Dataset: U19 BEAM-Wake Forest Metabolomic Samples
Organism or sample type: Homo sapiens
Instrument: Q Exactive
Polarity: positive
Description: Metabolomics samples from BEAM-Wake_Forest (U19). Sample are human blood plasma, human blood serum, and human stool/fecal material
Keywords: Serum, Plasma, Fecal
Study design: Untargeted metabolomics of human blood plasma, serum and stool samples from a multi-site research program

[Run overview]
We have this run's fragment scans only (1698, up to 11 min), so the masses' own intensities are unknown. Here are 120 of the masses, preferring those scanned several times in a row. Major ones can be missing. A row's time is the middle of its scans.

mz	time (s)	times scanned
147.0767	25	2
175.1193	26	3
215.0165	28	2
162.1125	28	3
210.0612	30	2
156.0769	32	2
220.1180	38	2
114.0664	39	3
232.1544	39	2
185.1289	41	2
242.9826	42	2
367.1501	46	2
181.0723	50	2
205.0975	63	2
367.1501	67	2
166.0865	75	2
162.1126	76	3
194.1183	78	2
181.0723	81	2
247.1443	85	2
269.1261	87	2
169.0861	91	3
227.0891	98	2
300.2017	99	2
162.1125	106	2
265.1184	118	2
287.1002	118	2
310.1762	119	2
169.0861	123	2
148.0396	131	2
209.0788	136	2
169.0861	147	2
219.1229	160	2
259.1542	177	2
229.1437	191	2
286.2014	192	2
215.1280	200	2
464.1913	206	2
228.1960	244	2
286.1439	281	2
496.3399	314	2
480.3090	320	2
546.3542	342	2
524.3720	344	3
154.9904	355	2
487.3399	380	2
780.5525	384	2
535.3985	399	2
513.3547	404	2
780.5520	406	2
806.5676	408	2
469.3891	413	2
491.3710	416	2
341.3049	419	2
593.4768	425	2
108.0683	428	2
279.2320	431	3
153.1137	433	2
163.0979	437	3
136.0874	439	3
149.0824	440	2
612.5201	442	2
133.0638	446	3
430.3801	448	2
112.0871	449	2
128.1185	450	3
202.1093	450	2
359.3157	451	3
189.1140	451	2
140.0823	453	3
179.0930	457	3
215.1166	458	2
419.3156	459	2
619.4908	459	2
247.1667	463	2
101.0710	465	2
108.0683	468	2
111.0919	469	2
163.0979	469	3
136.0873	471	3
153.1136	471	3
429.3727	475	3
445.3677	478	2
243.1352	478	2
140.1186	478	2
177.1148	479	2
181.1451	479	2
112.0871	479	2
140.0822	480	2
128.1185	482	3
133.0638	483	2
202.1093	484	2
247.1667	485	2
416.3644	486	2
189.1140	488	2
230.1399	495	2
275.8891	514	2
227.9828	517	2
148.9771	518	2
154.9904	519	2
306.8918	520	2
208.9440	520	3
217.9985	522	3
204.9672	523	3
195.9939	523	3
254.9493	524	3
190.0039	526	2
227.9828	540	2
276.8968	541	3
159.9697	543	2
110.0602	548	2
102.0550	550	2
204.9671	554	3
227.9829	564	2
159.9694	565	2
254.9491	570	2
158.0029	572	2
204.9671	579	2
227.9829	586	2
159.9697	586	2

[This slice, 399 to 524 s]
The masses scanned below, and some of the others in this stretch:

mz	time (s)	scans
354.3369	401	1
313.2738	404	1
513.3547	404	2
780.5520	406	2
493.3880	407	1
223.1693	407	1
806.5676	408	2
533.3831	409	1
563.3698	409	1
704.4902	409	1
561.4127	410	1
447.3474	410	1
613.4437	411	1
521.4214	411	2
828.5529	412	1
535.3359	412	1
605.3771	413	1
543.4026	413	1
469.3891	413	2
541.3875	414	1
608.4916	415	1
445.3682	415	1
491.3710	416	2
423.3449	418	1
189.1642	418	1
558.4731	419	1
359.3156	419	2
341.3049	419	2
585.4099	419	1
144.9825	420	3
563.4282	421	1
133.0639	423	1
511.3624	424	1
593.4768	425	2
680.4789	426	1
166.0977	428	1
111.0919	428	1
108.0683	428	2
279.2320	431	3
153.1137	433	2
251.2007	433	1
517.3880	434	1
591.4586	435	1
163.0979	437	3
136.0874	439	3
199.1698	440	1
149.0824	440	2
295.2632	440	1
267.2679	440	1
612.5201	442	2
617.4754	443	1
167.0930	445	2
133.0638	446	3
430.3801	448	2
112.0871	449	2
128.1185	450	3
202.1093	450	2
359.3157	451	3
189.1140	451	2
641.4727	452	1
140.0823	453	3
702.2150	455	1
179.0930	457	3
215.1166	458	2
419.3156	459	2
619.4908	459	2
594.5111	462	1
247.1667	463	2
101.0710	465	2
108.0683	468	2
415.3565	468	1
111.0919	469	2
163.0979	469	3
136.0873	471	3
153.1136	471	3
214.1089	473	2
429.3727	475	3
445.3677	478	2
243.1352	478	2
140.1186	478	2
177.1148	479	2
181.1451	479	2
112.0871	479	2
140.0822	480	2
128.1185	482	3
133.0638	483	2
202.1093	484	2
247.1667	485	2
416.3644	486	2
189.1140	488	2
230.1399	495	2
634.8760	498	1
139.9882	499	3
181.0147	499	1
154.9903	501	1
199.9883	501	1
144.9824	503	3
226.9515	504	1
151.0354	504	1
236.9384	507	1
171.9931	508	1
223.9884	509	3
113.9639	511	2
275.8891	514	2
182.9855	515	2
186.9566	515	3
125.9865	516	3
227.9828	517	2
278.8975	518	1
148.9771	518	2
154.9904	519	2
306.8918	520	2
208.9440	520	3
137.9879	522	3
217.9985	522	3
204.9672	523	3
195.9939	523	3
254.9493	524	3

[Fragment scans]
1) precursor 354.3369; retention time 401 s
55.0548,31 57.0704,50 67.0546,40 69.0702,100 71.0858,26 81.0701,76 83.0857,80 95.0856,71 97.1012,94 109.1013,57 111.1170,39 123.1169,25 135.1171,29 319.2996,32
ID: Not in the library, but it fragments like FA 22:1 amide offset by +15.9949 = +O. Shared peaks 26, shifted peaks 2. Formula C22H43NO2, [M+H]+. The scaffold is a hypothesis.
Fragment ions:
  55.0548 C4H7+
  57.0704 C4H9+
  67.0546 C5H7+
  69.0702 C5H9+
  71.0858 C5H11+
  81.0701 C6H9+
  83.0857 C6H11+
  95.0856 C7H11+
  97.1012 C7H13+
  109.1013 C8H13+
  111.1170 C8H15+
  123.1169 C9H15+
  135.1171 C10H15+
  319.2996 C22H39O+ (loss of H2O + NH3)

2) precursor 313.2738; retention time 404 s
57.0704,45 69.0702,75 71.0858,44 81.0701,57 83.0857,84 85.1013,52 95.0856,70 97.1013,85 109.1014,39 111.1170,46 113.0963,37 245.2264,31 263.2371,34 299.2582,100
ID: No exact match. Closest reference: Methyl 12-hydroxyoctadecanoate, CCCCCCC(O)CCCCCCCCCCC(=O)OC ([M+H]+ 315.2894), shifted by -2.0157 (-H2). 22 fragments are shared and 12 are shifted. That gives C19H36O3 ([M+H]+). Probably two fewer hydrogens (one more ring or double bond); the site is not known. The formula is firmer than the structure.
Fragment ions:
  57.0704 C4H9+
  69.0702 C5H9+
  71.0858 C5H11+
  81.0701 C6H9+
  83.0857 C6H11+
  85.1013 C6H13+
  95.0856 C7H11+
  97.1013 C7H13+
  109.1014 C8H13+
  111.1170 C8H15+
  245.2264 C18H29+
  263.2371 C18H31O+

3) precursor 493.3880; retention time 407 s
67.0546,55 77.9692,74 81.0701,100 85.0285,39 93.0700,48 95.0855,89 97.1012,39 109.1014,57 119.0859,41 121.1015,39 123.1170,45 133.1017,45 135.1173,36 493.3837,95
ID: By mass alone: 135.1173 C10H15+, 133.1017 C10H13+, 123.1170 C9H15+, 121.1015 C9H13+, 119.0859 C9H11+, 109.1014 C8H13+, 97.1012 C7H13+, 95.0855 C7H11+, 93.0700 C7H9+, 85.0285 C4H5O2+, 81.0701 C6H9+, 67.0546 C5H7+.

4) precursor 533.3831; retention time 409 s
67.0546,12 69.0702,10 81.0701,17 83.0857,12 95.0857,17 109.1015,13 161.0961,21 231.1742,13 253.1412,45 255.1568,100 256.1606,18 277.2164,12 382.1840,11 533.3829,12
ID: By mass alone: 109.1015 C8H13+, 95.0857 C7H11+, 83.0857 C6H11+, 81.0701 C6H9+, 69.0702 C5H9+, 67.0546 C5H7+.

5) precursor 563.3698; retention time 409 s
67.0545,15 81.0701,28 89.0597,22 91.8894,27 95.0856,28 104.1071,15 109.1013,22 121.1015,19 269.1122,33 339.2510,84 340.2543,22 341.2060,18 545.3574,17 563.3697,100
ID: By mass alone: 121.1015 C9H13+, 109.1013 C8H13+, 104.1071 C5H14NO+, 95.0856 C7H11+, 89.0597 C4H9O2+, 81.0701 C6H9+, 67.0545 C5H7+. Possible markers: 104.1071 (choline), 89.0597 (polyethylene glycol unit).

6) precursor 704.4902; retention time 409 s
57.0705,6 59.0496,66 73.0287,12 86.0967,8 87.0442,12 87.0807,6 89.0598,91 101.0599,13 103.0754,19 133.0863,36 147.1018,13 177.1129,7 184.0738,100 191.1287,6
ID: By mass alone: 147.1018 C7H15O3+, 133.0863 C6H13O3+, 103.0754 C5H11O2+, 101.0599 C5H9O2+, 89.0598 C4H9O2+, 87.0807 C5H11O+, 87.0442 C4H7O2+, 86.0967 C5H12N+, 73.0287 C3H5O2+, 59.0496 C3H7O+, 57.0705 C4H9+. Possible markers: 133.0863 (polyethylene glycol unit), 89.0598 (polyethylene glycol unit).

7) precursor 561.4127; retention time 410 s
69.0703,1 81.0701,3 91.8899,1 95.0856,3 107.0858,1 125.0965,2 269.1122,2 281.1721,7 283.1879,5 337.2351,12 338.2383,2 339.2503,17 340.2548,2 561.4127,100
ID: Best ion formula, uncertain: C32H58NaO6+. A better scan would help confirm this. Estimated probability 0.74.
Fragment ions:
  69.0703 C5H9+
  81.0701 C6H9+
  95.0856 C7H11+
  107.0858 C8H11+
  125.0965 C8H13O+
  281.1721 C14H26NaO4+
  283.1879 C14H28NaO4+
  337.2351 C18H34NaO4+
  339.2503 C18H36NaO4+
  561.4127 precursor

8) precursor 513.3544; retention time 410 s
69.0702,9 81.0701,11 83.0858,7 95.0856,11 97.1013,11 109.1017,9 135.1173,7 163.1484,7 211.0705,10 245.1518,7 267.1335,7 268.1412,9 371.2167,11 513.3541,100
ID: Best ion formula, uncertain: C27H49N2O7+. A better scan would help confirm this. Estimated probability 0.78.
Fragment ions:
  69.0702 C5H9+
  81.0701 C6H9+
  83.0858 C6H11+
  95.0856 C7H11+
  97.1013 C7H13+
  109.1017 C8H13+
  135.1173 C10H15+
  163.1484 C12H19+
  267.1335 C13H19N2O4+
  268.1412 C13H20N2O4+•
  513.3541 precursor

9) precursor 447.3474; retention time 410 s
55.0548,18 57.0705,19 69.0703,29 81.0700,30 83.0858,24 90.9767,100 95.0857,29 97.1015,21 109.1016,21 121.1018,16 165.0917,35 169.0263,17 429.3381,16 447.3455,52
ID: Best ion formula, uncertain: C28H47O4+. Estimated probability 0.89.
Fragment ions:
  55.0548 C4H7+
  57.0705 C4H9+
  69.0703 C5H9+
  81.0700 C6H9+
  83.0858 C6H11+
  95.0857 C7H11+
  97.1015 C7H13+
  109.1016 C8H13+
  121.1018 C9H13+
  165.0917 C10H13O2+
  429.3381 C28H45O3+ (loss of H2O)
  447.3455 precursor

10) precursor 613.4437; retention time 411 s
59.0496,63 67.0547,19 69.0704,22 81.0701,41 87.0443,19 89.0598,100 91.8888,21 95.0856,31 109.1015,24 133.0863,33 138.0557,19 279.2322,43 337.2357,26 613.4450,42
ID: Best ion formula, uncertain: C36H62NaO6+. Another ion of the same compound would help confirm this. Estimated probability 0.78.
Fragment ions:
  59.0496 C3H7O+
  67.0547 C5H7+
  69.0704 C5H9+
  81.0701 C6H9+
  87.0443 C4H7O2+
  95.0856 C7H11+
  109.1015 C8H13+
  279.2322 C18H31O2+
  337.2357 C18H34NaO4+
  613.4450 precursor

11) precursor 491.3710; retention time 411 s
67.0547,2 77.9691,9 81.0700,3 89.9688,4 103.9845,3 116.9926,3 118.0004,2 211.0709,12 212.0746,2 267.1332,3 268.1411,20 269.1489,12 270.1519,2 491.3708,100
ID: By mass alone: 81.0700 C6H9+, 67.0547 C5H7+.

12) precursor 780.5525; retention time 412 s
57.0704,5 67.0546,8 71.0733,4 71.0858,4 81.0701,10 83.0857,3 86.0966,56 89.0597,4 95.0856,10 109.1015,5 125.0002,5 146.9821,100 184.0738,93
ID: Best ion formula, uncertain: C44H79NO8P+. Estimated probability 0.69. Class: Glycerophospholipids.
Fragment ions:
  57.0704 C4H9+
  67.0546 C5H7+
  81.0701 C6H9+
  86.0966 C5H12N+
  95.0856 C7H11+
  109.1015 C8H13+
  125.0002 C2H6O4P+
  184.0738 C5H15NO4P+

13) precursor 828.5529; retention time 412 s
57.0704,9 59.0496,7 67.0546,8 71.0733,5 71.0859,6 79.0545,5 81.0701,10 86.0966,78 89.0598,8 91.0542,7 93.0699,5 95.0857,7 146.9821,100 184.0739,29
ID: Probably PC 38:6, C46H80NO8P, as [M+Na]+. Estimated probability 0.81.
Fragment ions:
  57.0704 C4H9+
  59.0496 C3H7O+
  67.0546 C5H7+
  71.0859 C5H11+
  79.0545 C6H7+
  81.0701 C6H9+
  86.0966 C5H12N+
  91.0542 C7H7+
  93.0699 C7H9+
  95.0857 C7H11+
  146.9821 C2H5NaO4P+

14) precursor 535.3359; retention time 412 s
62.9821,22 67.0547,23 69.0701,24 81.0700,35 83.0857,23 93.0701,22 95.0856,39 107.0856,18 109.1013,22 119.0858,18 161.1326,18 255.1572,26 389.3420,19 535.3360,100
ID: Best ion formula, uncertain: C27H48N2NaO7+. Another ion of the same compound would help confirm this. Estimated probability 0.78.
Fragment ions:
  67.0547 C5H7+
  69.0701 C5H9+
  81.0700 C6H9+
  83.0857 C6H11+
  93.0701 C7H9+
  95.0856 C7H11+
  107.0856 C8H11+
  109.1013 C8H13+
  119.0858 C9H11+
  161.1326 C12H17+
  255.1572 C12H24NaO4+
  389.3420 C26H45O2+ (loss of CH3N2NaO5)
  535.3360 precursor

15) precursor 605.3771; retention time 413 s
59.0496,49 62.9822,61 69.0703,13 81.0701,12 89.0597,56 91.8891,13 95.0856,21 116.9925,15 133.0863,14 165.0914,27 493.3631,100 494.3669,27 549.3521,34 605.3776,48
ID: By mass alone: 165.0914 C10H13O2+, 133.0863 C6H13O3+, 95.0856 C7H11+, 89.0597 C4H9O2+, 81.0701 C6H9+, 69.0703 C5H9+, 59.0496 C3H7O+. Possible markers: 89.0597 (polyethylene glycol unit).

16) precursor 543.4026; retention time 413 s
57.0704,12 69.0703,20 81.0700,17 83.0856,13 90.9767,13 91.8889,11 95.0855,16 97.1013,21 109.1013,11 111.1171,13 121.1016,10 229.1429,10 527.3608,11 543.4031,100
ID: Best ion formula, uncertain: C34H55O5+. A better scan would help confirm this. Estimated probability 0.76.
Fragment ions:
  57.0704 C4H9+
  69.0703 C5H9+
  81.0700 C6H9+
  83.0856 C6H11+
  95.0855 C7H11+
  97.1013 C7H13+
  109.1013 C8H13+
  111.1171 C8H15+
  121.1016 C9H13+
  229.1429 C12H21O4+
  543.4031 precursor

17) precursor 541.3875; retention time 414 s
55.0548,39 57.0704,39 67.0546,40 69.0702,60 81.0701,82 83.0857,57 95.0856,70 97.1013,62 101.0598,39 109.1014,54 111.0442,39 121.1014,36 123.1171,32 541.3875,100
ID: By mass alone: 123.1171 C9H15+, 121.1014 C9H13+, 111.0442 C6H7O2+, 109.1014 C8H13+, 101.0598 C5H9O2+, 97.1013 C7H13+, 95.0856 C7H11+, 83.0857 C6H11+, 81.0701 C6H9+, 69.0702 C5H9+, 67.0546 C5H7+, 57.0704 C4H9+, 55.0548 C4H7+. Ranked ion formulas (unconfirmed): C34H53O5+ 0.36.

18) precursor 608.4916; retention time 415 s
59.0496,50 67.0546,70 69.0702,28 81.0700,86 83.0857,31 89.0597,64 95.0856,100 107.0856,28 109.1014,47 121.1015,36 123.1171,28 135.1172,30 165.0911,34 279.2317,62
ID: By mass alone: 135.1172 C10H15+, 123.1171 C9H15+, 121.1015 C9H13+, 109.1014 C8H13+, 107.0856 C8H11+, 95.0856 C7H11+, 89.0597 C4H9O2+, 83.0857 C6H11+, 81.0700 C6H9+, 69.0702 C5H9+, 67.0546 C5H7+, 59.0496 C3H7O+. Possible markers: 89.0597 (polyethylene glycol unit).

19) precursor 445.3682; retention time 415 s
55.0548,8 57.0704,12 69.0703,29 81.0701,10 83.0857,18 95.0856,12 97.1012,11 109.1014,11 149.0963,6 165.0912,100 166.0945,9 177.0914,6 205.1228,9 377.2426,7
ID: Ion formula C29H49O3+; adduct and structure open. A better scan would help confirm this. Estimated probability 0.95.
Fragment ions:
  55.0548 C4H7+
  57.0704 C4H9+
  69.0703 C5H9+
  81.0701 C6H9+
  83.0857 C6H11+
  95.0856 C7H11+
  97.1012 C7H13+
  109.1014 C8H13+
  149.0963 C10H13O+
  165.0912 C10H13O2+
  177.0914 C11H13O2+
  205.1228 C13H17O2+

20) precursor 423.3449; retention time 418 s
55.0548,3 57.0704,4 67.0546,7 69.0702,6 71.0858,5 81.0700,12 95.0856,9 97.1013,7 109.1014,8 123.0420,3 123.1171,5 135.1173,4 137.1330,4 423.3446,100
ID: Best ion formula, uncertain: C24H48NaO4+. Estimated probability 0.70.
Fragment ions:
  55.0548 C4H7+
  57.0704 C4H9+
  67.0546 C5H7+
  69.0702 C5H9+
  71.0858 C5H11+
  81.0700 C6H9+
  95.0856 C7H11+
  97.1013 C7H13+
  109.1014 C8H13+
  123.0420 C5H8NaO2+
  123.1171 C9H15+
  135.1173 C10H15+
  137.1330 C10H17+
  423.3446 precursor

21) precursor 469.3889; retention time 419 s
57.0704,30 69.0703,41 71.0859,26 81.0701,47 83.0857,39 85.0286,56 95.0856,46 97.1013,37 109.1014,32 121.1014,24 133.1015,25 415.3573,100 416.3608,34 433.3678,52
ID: Likely formula C28H52O5 ([M+H]+, ion C28H53O5+). A better scan would help confirm this. Estimated probability 0.72.
Fragment ions:
  57.0704 C4H9+
  69.0703 C5H9+
  71.0859 C5H11+
  81.0701 C6H9+
  83.0857 C6H11+
  85.0286 C4H5O2+
  95.0856 C7H11+
  97.1013 C7H13+
  109.1014 C8H13+
  121.1014 C9H13+
  133.1015 C10H13+
  415.3573 C28H47O2+ (loss of 3 H2O)
  433.3678 C28H49O3+ (loss of 2 H2O)

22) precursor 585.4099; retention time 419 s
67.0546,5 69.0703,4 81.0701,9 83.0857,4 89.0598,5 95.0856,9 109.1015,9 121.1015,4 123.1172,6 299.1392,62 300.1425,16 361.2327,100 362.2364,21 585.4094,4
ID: Best ion formula, uncertain: C31H57N2O8+. A better scan would help confirm this.

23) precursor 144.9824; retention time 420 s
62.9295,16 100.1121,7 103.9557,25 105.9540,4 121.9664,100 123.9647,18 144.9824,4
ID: Likely inorganic or metal-containing ion. Estimated probability 0.80.

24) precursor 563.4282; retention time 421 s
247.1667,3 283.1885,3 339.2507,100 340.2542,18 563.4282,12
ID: Best ion formula, uncertain: C32H60NaO6+. Estimated probability 0.59.
Fragment ions:
  339.2507 C18H36NaO4+
  563.4282 precursor

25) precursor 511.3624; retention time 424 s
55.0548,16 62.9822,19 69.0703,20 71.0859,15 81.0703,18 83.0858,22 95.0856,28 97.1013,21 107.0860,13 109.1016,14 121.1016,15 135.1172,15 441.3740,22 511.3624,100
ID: Best ion formula, uncertain: C29H51O7+. Another ion of the same compound would help confirm this. Estimated probability 0.85.
Fragment ions:
  55.0548 C4H7+
  69.0703 C5H9+
  71.0859 C5H11+
  81.0703 C6H9+
  83.0858 C6H11+
  95.0856 C7H11+
  97.1013 C7H13+
  107.0860 C8H11+
  109.1016 C8H13+
  121.1016 C9H13+
  135.1172 C10H15+
  511.3624 precursor

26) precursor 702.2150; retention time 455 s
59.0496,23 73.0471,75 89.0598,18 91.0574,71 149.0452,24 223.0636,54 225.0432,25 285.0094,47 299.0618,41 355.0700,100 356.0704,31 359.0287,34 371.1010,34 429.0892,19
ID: By mass alone: 149.0452 C5H9O5+, 89.0598 C4H9O2+, 59.0496 C3H7O+. Possible markers: 89.0598 (polyethylene glycol unit).

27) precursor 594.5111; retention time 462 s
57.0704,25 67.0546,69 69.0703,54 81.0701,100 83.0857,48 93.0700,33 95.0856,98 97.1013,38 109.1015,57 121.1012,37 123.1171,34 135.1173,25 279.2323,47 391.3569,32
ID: Likely formula C36H64O5 ([M+NH4]+, ion C36H68NO5+). Estimated probability 0.84.
Fragment ions:
  57.0704 C4H9+
  67.0546 C5H7+
  69.0703 C5H9+
  81.0701 C6H9+
  83.0857 C6H11+
  93.0700 C7H9+
  95.0856 C7H11+
  97.1013 C7H13+
  109.1015 C8H13+
  121.1012 C9H13+
  123.1171 C9H15+
  135.1173 C10H15+
  279.2323 C18H31O2+
  391.3569 C26H47O2+

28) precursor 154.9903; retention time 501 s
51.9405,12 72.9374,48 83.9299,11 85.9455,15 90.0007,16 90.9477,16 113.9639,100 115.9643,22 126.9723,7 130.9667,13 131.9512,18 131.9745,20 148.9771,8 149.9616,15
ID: Likely inorganic or metal-containing ion. Estimated probability 0.80.

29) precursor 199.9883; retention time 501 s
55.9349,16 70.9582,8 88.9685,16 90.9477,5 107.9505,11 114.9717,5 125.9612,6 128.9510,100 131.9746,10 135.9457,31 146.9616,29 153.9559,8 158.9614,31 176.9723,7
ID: Likely inorganic or metal-containing ion. Estimated probability 0.80.

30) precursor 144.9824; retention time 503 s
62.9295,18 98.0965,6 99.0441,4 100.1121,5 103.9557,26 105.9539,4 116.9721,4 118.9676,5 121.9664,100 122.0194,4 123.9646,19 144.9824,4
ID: Likely inorganic or metal-containing ion. Estimated probability 0.80.

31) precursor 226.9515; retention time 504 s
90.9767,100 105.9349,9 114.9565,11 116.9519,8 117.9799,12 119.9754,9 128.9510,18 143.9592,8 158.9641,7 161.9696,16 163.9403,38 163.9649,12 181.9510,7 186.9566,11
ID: Likely salt cluster ion. Estimated probability 0.80.

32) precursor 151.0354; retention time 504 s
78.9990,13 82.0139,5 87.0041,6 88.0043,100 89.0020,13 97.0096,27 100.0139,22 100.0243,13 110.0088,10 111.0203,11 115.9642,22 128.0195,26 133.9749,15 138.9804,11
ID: Reads as magnesium adduct ion (MgC5H7N2O2+). A better scan would help confirm this. Estimated probability 0.77.

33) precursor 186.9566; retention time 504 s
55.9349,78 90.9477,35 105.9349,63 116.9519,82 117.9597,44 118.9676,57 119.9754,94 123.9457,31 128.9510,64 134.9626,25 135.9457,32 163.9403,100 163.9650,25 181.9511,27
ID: Likely inorganic or metal-containing ion. Estimated probability 0.80.

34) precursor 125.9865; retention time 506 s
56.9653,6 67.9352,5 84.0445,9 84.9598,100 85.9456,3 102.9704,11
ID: Reads as calcium adduct ion (CaC3H4NO2+). Estimated probability 0.65.

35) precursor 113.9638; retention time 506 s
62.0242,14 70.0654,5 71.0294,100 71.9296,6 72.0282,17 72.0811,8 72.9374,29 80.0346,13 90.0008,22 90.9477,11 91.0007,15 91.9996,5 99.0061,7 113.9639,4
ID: Reads as iron adduct ion (FeC2H4NO+). A better scan would help confirm this. Estimated probability 0.95.

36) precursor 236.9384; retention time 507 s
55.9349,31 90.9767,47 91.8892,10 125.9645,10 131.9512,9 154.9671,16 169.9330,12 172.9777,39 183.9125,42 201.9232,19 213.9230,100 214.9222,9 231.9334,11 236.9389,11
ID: Likely inorganic or metal-containing ion. Estimated probability 0.80.

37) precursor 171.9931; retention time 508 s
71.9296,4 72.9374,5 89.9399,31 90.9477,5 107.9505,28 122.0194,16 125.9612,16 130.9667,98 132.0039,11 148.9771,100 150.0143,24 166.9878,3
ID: Likely inorganic or metal-containing ion. Estimated probability 0.80.

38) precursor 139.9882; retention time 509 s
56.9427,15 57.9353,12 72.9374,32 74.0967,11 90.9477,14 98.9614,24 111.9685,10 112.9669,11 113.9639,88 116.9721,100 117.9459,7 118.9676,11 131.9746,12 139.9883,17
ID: Likely inorganic or metal-containing ion. Estimated probability 0.80.

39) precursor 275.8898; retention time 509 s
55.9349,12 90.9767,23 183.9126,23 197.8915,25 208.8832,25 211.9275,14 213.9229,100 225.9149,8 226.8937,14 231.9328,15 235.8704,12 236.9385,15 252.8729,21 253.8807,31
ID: Likely inorganic or metal-containing ion. Estimated probability 0.80.

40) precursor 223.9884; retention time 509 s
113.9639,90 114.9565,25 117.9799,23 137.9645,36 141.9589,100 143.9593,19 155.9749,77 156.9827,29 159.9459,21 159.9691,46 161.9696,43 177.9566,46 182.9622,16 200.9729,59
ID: Likely inorganic or metal-containing ion. Estimated probability 0.80.

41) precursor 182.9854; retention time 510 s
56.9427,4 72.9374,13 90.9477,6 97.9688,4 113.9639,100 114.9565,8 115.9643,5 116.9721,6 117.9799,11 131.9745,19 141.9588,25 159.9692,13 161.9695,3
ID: Likely inorganic or metal-containing ion. Estimated probability 0.80.

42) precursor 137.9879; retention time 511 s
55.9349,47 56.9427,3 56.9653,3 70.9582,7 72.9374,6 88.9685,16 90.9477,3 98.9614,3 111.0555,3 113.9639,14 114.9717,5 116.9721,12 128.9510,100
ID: Likely inorganic or metal-containing ion. Estimated probability 0.80.

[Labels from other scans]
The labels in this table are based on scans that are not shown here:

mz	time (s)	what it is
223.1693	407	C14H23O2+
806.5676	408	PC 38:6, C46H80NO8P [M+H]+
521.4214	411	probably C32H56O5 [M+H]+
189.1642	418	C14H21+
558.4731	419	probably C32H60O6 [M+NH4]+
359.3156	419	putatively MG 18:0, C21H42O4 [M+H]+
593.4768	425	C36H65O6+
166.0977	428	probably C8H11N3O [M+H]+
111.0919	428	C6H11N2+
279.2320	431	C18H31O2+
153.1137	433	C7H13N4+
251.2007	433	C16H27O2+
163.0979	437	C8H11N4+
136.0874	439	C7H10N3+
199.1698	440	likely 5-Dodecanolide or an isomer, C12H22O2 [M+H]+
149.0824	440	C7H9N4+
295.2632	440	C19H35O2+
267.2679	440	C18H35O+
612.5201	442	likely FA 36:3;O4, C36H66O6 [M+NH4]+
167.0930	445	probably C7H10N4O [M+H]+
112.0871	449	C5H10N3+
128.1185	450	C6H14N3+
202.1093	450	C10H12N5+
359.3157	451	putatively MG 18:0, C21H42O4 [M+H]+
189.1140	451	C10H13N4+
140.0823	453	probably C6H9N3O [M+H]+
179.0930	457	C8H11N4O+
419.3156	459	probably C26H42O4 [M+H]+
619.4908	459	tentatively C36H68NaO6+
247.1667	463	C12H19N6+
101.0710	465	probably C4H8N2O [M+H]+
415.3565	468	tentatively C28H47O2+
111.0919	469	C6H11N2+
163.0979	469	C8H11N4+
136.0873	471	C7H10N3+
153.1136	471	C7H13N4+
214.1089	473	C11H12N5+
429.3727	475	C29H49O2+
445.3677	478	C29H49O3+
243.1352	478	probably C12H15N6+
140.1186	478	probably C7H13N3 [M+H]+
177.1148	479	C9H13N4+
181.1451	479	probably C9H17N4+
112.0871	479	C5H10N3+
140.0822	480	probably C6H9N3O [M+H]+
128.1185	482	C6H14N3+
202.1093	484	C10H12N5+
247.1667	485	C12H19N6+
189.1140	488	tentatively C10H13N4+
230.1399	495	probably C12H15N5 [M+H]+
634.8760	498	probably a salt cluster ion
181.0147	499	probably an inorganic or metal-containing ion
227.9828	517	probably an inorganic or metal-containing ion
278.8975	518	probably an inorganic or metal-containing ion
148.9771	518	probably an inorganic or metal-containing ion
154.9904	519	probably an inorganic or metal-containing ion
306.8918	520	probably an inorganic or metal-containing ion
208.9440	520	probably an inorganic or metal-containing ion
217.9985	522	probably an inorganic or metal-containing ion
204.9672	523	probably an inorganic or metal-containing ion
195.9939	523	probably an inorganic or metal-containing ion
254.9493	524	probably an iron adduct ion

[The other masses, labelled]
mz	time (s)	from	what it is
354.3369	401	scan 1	probably C22H43NO2 [M+H]+
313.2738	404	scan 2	probably C19H36O3 [M+H]+
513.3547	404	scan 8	tentatively C27H49N2O7+
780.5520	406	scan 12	tentatively C44H79NO8P+
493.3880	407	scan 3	not assigned
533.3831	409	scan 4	not assigned
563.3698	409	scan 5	not assigned
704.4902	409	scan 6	not assigned
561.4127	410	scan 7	tentatively C32H58NaO6+
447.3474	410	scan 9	tentatively C28H47O4+
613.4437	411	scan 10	tentatively C36H62NaO6+
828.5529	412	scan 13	likely PC 38:6, C46H80NO8P [M+Na]+
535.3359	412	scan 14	tentatively C27H48N2NaO7+
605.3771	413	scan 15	not assigned
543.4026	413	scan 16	tentatively C34H55O5+
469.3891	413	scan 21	probably C28H52O5 [M+H]+
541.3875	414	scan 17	not assigned
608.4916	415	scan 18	not assigned
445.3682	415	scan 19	probably C29H49O3+
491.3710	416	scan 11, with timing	probably [M+Na]+ of the molecule that gives 469.3891 (C28H52O5)
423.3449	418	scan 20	tentatively C24H48NaO4+
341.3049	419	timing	probably [M+H-H2O]+ of the molecule that gives 359.3156 (putatively MG 18:0)
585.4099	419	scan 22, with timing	tentatively C31H57N2O8+, though it may just be [M+2Na-H]+ of the molecule that gives 558.4731 (C32H60O6)
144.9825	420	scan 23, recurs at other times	probably an inorganic or metal-containing ion (perhaps background, or a peak's tail)
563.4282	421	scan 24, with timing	probably [M+Na]+ of the molecule that gives 558.4731 (C32H60O6)
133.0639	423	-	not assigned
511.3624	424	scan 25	tentatively C29H51O7+
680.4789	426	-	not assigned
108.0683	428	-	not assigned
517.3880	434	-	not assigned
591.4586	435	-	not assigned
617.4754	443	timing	probably [M+Na]+ of the molecule that gives 612.5201 (likely FA 36:3;O4)
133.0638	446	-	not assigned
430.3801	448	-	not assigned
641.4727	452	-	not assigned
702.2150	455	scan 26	not assigned
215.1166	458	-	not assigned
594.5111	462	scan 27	probably C36H64O5 [M+NH4]+
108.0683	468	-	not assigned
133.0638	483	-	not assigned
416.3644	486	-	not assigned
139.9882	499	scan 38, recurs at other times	probably an inorganic or metal-containing ion (perhaps background, or a peak's tail)
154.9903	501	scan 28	probably an inorganic or metal-containing ion
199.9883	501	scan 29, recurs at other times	probably an inorganic or metal-containing ion (perhaps background, or a peak's tail)
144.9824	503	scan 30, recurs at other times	probably an inorganic or metal-containing ion (perhaps background, or a peak's tail)
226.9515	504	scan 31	probably a salt cluster ion
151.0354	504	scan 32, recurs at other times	probably a magnesium adduct ion (perhaps background, or a peak's tail)
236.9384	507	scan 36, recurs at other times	probably an inorganic or metal-containing ion (perhaps background, or a peak's tail)
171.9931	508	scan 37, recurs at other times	probably an inorganic or metal-containing ion (perhaps background, or a peak's tail)
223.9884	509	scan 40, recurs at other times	probably an inorganic or metal-containing ion (perhaps background, or a peak's tail)
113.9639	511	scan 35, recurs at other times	probably an iron adduct ion (perhaps background, or a peak's tail)
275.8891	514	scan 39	probably an inorganic or metal-containing ion
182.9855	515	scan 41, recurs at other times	probably an inorganic or metal-containing ion (perhaps background, or a peak's tail)
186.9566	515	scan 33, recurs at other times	probably an inorganic or metal-containing ion (perhaps background, or a peak's tail)
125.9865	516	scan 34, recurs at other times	probably a calcium adduct ion (perhaps background, or a peak's tail)
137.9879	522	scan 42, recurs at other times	probably an inorganic or metal-containing ion (perhaps background, or a peak's tail)

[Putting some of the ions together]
- At 413 s, 2 masses probably come from one molecule, C28H52O5: 469.3891 [M+H]+ and 491.3710 [M+Na]+.
- At 419 s, 2 masses probably come from one molecule, C32H60O6: 558.4731 [M+NH4]+ and 563.4282 [M+Na]+.
- At 419 s, 2 masses probably come from one molecule, putatively MG 18:0 (C21H42O4): 359.3156 [M+H]+ and 341.3049 [M+H-H2O]+.
- At 442 s, 2 masses probably come from one molecule, likely FA 36:3;O4 (C36H66O6): 612.5201 [M+NH4]+ and 617.4754 [M+Na]+.